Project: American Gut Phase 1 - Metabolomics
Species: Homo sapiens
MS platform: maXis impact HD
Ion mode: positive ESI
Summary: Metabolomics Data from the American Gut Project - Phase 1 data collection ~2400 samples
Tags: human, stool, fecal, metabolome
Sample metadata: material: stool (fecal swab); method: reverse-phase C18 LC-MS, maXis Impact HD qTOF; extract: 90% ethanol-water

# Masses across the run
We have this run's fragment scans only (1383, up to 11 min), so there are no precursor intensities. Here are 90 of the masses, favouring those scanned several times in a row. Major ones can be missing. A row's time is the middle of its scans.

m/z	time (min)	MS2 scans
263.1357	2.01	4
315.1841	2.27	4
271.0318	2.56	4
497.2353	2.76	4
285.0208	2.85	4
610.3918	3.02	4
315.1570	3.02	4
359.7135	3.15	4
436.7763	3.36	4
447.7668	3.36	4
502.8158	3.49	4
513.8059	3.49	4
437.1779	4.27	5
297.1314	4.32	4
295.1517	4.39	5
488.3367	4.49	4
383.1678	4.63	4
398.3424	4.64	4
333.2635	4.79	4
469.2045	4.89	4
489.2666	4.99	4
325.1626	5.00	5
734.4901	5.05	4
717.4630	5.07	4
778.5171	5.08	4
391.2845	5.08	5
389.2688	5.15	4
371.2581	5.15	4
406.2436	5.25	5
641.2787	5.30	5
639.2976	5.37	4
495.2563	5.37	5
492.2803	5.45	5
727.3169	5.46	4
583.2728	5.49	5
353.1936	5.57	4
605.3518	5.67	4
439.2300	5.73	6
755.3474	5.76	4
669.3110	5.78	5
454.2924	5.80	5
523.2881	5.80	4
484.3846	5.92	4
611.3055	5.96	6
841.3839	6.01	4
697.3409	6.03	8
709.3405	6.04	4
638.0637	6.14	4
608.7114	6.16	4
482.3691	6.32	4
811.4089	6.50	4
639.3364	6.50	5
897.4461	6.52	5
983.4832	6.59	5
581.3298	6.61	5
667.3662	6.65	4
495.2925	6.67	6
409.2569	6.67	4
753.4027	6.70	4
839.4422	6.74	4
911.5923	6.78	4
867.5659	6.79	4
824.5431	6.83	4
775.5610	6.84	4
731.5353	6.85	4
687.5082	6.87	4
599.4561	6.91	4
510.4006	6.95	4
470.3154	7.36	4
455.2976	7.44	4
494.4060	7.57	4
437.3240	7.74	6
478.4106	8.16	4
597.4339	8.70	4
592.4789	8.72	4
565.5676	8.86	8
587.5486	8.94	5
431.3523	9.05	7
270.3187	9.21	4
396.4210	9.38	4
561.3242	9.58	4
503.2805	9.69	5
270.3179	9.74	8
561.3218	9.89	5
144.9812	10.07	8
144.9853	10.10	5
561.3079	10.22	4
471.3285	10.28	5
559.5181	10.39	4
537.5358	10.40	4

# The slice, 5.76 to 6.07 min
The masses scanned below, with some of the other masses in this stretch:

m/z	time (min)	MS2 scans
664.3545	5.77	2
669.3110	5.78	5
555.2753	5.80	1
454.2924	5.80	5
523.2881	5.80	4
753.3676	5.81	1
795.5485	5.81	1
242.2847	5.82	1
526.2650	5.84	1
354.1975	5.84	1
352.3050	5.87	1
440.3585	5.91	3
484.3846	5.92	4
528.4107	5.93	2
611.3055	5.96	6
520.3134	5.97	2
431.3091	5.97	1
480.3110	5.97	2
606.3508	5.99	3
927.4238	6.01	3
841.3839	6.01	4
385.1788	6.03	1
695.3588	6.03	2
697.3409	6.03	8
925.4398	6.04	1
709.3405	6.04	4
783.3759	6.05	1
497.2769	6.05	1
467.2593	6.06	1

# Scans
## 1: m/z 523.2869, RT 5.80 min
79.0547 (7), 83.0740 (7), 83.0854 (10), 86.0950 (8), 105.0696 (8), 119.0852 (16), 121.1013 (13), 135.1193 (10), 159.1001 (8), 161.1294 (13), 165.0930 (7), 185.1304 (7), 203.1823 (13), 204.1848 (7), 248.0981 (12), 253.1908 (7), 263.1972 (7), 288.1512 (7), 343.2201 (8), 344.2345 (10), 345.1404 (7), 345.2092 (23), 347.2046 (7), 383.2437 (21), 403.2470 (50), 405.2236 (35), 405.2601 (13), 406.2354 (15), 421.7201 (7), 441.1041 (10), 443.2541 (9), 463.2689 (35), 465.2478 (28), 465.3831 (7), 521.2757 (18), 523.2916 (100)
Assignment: Small ions: 121.1013 C9H13+, 119.0852 C9H11+, 105.0696 C8H9+, 83.0854 C6H11+, 79.0547 C6H7+.

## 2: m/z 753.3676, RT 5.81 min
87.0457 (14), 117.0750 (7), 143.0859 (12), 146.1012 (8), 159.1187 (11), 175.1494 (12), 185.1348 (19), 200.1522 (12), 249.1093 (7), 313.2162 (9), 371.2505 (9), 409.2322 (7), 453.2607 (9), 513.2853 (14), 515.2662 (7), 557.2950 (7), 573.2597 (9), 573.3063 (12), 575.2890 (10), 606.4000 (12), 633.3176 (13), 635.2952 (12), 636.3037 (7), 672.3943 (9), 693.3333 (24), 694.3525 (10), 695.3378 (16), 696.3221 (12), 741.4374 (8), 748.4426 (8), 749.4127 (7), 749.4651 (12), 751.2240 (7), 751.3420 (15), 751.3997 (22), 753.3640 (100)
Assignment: Best ion formula, uncertain: C36H58NaO15+. A better scan would help confirm this.

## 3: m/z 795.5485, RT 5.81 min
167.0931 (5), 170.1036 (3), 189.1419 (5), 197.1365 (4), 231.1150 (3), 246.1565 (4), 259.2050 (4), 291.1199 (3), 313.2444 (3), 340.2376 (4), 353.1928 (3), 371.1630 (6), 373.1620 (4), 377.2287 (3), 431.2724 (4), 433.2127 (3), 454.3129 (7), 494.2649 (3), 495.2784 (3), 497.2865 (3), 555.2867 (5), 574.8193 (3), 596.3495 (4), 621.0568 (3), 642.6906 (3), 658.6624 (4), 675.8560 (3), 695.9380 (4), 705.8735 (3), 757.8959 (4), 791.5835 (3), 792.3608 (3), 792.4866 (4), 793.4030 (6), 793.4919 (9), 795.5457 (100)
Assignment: Best ion formula, uncertain: C39H80NaO14+. Another ion of the same compound would help confirm this.

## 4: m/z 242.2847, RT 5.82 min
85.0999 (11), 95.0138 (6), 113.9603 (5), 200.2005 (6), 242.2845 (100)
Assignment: Best ion formula, uncertain: C16H36N+.

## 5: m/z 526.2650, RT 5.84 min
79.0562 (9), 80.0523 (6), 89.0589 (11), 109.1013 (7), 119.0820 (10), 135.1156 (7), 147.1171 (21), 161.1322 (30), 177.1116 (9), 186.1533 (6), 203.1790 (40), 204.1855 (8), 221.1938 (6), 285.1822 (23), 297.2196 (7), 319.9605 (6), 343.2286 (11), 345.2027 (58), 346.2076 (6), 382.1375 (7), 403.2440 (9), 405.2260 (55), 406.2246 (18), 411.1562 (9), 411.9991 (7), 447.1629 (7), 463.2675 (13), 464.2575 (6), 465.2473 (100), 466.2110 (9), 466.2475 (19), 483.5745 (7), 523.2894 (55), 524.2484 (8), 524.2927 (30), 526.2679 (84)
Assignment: Small ions: 161.1322 C12H17+, 147.1171 C11H15+, 109.1013 C8H13+, 89.0589 C4H9O2+.

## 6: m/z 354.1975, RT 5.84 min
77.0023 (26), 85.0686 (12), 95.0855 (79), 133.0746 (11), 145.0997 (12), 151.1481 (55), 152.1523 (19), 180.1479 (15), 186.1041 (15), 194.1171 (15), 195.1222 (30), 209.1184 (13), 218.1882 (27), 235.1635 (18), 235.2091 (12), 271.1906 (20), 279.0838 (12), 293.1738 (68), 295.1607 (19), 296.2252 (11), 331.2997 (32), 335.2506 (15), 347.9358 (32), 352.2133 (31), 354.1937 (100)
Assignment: Best ion formula, uncertain: C17H30NaO6+. What was isolated is the M+1 isotope of that ion. Confidence 0.55.

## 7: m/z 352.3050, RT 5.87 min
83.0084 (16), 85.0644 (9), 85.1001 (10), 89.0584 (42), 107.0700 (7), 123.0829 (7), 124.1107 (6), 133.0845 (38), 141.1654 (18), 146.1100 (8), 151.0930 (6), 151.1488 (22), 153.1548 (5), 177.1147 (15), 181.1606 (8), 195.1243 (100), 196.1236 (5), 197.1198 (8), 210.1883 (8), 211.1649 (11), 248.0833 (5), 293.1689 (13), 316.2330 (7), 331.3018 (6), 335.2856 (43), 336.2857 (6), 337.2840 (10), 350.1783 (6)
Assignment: Best ion formula, uncertain: C18H42NO5+. A better scan would help confirm this.

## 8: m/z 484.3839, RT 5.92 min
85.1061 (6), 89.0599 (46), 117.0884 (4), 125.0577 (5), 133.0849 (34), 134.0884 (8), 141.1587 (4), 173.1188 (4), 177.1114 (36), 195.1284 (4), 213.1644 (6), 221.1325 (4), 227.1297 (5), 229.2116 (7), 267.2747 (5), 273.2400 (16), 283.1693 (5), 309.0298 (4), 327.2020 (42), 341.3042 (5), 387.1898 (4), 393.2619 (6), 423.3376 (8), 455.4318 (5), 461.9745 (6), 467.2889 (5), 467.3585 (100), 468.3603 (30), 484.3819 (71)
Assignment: Tentatively CCCCCCCCCCOCCOCCOCCOCCOCCOCCOCCO or a related isomer (C24H50O8, [M+NH4]+). Confidence 0.56. Class: Organooxygen compounds.
Peak formulas, by exact mass: 484.3819: C24H54NO8+ precursor; 467.3585: C24H51O8+ (NH3 lost); 341.3042: C21H41O3+; 327.2020: C14H31O8+; 213.1644: C16H21+; 177.1114: C8H17O4+; 133.0849: C6H13O3+; 89.0599: C4H9O2+

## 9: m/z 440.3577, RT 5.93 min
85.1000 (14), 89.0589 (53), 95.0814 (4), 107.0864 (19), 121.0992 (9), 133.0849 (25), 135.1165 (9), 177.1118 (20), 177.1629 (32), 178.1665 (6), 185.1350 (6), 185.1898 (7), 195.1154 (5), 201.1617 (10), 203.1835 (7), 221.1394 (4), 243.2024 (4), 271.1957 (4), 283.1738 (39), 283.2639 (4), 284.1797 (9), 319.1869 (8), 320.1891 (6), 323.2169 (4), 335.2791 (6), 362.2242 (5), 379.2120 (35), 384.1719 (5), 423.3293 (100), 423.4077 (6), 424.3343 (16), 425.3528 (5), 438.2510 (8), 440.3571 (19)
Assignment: Tentatively CCCCCCCCCCOCCOCCOCCOCCOCCOCCO or a related isomer (C22H46O7, [M+NH4]+). Confidence 0.58. Class: Organooxygen compounds.
Peak formulas, by exact mass: 440.3571: C22H50NO7+ precursor; 423.3293: C22H47O7+ (NH3 lost); 335.2791: C18H39O5+; 283.1738: C12H27O7+; 185.1898: C12H25O+; 177.1629: C13H21+; 177.1118: C8H17O4+; 135.1165: C10H15+; 133.0849: C6H13O3+; 89.0589: C4H9O2+

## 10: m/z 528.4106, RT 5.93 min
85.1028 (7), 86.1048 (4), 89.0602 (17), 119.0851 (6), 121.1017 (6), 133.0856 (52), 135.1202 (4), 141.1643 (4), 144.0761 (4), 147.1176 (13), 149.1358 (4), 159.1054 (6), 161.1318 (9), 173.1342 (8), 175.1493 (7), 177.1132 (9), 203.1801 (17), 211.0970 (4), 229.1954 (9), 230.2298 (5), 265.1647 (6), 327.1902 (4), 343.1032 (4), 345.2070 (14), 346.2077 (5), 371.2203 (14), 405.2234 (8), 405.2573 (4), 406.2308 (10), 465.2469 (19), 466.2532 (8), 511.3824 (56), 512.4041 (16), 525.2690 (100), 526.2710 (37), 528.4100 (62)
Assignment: C26H58NO9+; most likely C26H54O9 as [M+NH4]+. No structure assigned.

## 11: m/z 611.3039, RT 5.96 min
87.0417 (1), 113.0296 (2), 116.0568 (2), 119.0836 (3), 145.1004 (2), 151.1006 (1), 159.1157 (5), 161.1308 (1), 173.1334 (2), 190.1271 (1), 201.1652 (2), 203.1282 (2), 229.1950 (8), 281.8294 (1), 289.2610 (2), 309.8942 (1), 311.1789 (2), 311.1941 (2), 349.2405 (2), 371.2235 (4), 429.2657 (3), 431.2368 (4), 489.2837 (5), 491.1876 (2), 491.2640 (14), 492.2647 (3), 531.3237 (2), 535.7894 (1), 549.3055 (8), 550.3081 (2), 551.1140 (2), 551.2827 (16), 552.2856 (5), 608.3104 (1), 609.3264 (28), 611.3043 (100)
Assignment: Best ion formula, uncertain: C29H48NaO12+. A better scan would help confirm this. Confidence 0.82.
Peak formulas, by exact mass: 611.3043: C29H48NaO12+ precursor; 551.2827: C27H44NaO10+ (C2H4O2 lost); 549.3055: C28H46NaO9+ (CH2O3 lost); 491.2640: C27H39O8+; 311.1789: C24H23+; 229.1950: C17H25+; 203.1282: C10H19O4+; 159.1157: C12H15+; 145.1004: C11H13+

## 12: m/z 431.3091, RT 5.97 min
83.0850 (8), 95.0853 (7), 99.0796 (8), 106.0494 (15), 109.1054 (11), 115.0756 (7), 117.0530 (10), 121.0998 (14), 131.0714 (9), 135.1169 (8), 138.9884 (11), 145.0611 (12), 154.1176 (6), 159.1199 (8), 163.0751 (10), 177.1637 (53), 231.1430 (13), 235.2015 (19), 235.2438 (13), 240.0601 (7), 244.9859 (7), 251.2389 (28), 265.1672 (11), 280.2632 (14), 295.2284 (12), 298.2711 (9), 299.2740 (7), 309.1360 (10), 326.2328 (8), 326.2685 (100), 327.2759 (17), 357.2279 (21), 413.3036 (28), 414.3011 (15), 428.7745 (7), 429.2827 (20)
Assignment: Best ion formula, uncertain: C22H43N2O6+. A better scan would help confirm this. Confidence 0.73.
Peak formulas, by exact mass: 357.2279: C19H33O6+ (C3H10N2 lost); 326.2685: C19H36NO3+; 326.2328: C18H32NO4+; 295.2284: C21H29N+•; 280.2632: C18H34NO+; 235.2015: C11H27N2O3+; 177.1637: C13H21+; 163.0751: C10H11O2+; 145.0611: C5H9N2O3+; 135.1169: C10H15+; 115.0756: C6H11O2+; 106.0494: C3H8NO3+; 99.0796: C6H11O+; 95.0853: C7H11+; 83.0850: C6H11+

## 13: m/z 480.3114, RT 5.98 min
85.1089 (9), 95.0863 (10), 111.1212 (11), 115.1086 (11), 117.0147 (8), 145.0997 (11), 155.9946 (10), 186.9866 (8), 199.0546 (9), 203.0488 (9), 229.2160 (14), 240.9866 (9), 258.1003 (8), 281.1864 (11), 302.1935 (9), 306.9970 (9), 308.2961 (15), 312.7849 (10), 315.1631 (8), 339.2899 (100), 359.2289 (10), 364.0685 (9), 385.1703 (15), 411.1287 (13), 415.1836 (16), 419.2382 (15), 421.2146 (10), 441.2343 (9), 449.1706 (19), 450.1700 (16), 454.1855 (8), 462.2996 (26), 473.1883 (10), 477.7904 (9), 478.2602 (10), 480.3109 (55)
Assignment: Ion formula C23H47NO7P+; adduct and structure open. A better scan would help confirm this.

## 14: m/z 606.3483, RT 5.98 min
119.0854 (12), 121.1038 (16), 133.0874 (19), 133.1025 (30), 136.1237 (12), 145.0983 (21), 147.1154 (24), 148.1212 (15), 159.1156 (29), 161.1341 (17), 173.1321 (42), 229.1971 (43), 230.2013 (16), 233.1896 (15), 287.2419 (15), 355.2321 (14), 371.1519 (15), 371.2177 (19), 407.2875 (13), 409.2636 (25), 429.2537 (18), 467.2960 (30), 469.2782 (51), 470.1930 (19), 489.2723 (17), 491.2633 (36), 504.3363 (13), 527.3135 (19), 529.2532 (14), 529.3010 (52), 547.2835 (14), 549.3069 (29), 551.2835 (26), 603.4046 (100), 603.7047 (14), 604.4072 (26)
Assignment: Best ion formula, uncertain: C29H52NO12+. A better scan would help confirm this.

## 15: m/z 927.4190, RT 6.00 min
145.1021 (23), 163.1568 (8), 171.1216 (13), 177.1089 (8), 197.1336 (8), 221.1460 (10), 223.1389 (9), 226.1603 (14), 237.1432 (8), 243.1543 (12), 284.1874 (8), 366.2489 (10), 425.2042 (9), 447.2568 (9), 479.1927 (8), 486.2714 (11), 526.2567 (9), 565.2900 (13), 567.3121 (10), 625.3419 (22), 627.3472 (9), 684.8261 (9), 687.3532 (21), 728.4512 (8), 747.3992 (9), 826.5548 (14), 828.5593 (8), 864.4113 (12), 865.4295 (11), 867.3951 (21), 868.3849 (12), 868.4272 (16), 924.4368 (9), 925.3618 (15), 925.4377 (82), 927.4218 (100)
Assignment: Best ion formula, uncertain: C43H68NaO20+. A better scan would help confirm this.

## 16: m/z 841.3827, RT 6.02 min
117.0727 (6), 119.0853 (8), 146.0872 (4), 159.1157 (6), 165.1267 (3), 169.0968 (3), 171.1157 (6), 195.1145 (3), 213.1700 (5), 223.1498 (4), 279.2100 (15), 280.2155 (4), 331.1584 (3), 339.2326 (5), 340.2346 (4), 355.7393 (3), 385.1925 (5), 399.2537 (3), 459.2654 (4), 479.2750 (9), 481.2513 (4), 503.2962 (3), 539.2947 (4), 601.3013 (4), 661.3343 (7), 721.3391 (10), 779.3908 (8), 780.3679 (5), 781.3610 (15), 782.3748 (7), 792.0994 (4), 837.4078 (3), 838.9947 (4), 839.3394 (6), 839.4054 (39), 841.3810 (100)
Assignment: Best ion formula, uncertain: C39H62NaO18+. Another ion of the same compound would help confirm this. Confidence 0.75.
Peak formulas, by exact mass: 841.3810: C39H62NaO18+ precursor; 782.3748: C39H58O16+•; 781.3610: C37H58NaO16+ (C2H4O2 lost); 601.3013: C24H50NaO15+; 539.2947: C30H44NaO7+; 479.2750: C28H40NaO5+; 399.2537: C25H35O4+; 339.2326: C23H31O2+; 331.1584: C12H27O10+; 279.2100: C21H27+; 171.1157: C13H15+; 165.1267: C11H17O+; 159.1157: C12H15+; 119.0853: C9H11+

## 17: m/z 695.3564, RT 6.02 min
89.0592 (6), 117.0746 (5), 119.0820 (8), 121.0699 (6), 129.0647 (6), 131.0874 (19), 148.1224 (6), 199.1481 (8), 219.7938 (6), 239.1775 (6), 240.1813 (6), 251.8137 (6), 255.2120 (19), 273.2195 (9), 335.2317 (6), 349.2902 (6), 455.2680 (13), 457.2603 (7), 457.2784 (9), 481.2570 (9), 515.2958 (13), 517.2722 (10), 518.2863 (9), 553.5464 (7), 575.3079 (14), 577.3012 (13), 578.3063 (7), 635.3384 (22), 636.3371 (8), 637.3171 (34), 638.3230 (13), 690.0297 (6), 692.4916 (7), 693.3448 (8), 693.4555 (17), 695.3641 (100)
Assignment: Best ion formula, uncertain: C34H56NaO13+. A better scan would help confirm this. Confidence 0.63.
Peak formulas, by exact mass: 695.3641: C34H56NaO13+ precursor; 635.3384: C32H52NaO11+ (C2H4O2 lost); 577.3012: C31H45O10+; 575.3079: C28H47O12+; 518.2863: C27H43NaO8+•; 515.2958: C28H44NaO7+; 349.2902: C26H37+; 199.1481: C15H19+; 89.0592: C4H9O2+

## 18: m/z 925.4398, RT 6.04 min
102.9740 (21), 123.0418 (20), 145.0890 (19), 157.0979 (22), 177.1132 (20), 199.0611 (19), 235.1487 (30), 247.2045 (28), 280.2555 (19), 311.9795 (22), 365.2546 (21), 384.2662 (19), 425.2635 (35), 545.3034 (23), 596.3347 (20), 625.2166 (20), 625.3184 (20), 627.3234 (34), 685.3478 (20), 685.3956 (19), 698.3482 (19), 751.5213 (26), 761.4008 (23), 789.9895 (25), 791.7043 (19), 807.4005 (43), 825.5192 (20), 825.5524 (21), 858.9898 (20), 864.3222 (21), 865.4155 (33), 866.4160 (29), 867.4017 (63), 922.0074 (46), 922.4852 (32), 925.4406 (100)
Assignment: Best ion formula, uncertain: C44H70NaO19+.

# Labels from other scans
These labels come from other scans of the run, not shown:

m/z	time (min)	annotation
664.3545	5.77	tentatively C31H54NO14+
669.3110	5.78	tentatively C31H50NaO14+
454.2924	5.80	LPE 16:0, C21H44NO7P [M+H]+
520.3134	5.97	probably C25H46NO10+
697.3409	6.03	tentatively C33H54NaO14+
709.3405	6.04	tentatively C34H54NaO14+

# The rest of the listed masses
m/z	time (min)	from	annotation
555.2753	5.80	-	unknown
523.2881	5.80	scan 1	unknown
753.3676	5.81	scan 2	tentatively C36H58NaO15+
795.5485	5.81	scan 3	tentatively C39H80NaO14+
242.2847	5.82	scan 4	tentatively C16H36N+
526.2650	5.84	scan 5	unknown
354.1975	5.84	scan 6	perhaps an isotope peak of C17H30NaO6+
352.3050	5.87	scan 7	tentatively C18H42NO5+
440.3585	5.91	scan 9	tentatively CCCCCCCCCCOCCOCCOCCOCCOCCOCCO or an isomer, C22H46O7 [M+NH4]+, usually a lab contaminant
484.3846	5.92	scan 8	tentatively CCCCCCCCCCOCCOCCOCCOCCOCCOCCOCCO or an isomer, C24H50O8 [M+NH4]+, usually a lab contaminant
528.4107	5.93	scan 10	probably C26H54O9 [M+NH4]+
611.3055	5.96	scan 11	tentatively C29H48NaO12+
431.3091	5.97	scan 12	tentatively C22H43N2O6+
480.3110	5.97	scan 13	probably C23H47NO7P+
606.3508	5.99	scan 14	tentatively C29H52NO12+
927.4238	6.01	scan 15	tentatively C43H68NaO20+
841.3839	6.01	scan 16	tentatively C39H62NaO18+
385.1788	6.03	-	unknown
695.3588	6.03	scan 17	tentatively C34H56NaO13+
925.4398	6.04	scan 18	tentatively C44H70NaO19+
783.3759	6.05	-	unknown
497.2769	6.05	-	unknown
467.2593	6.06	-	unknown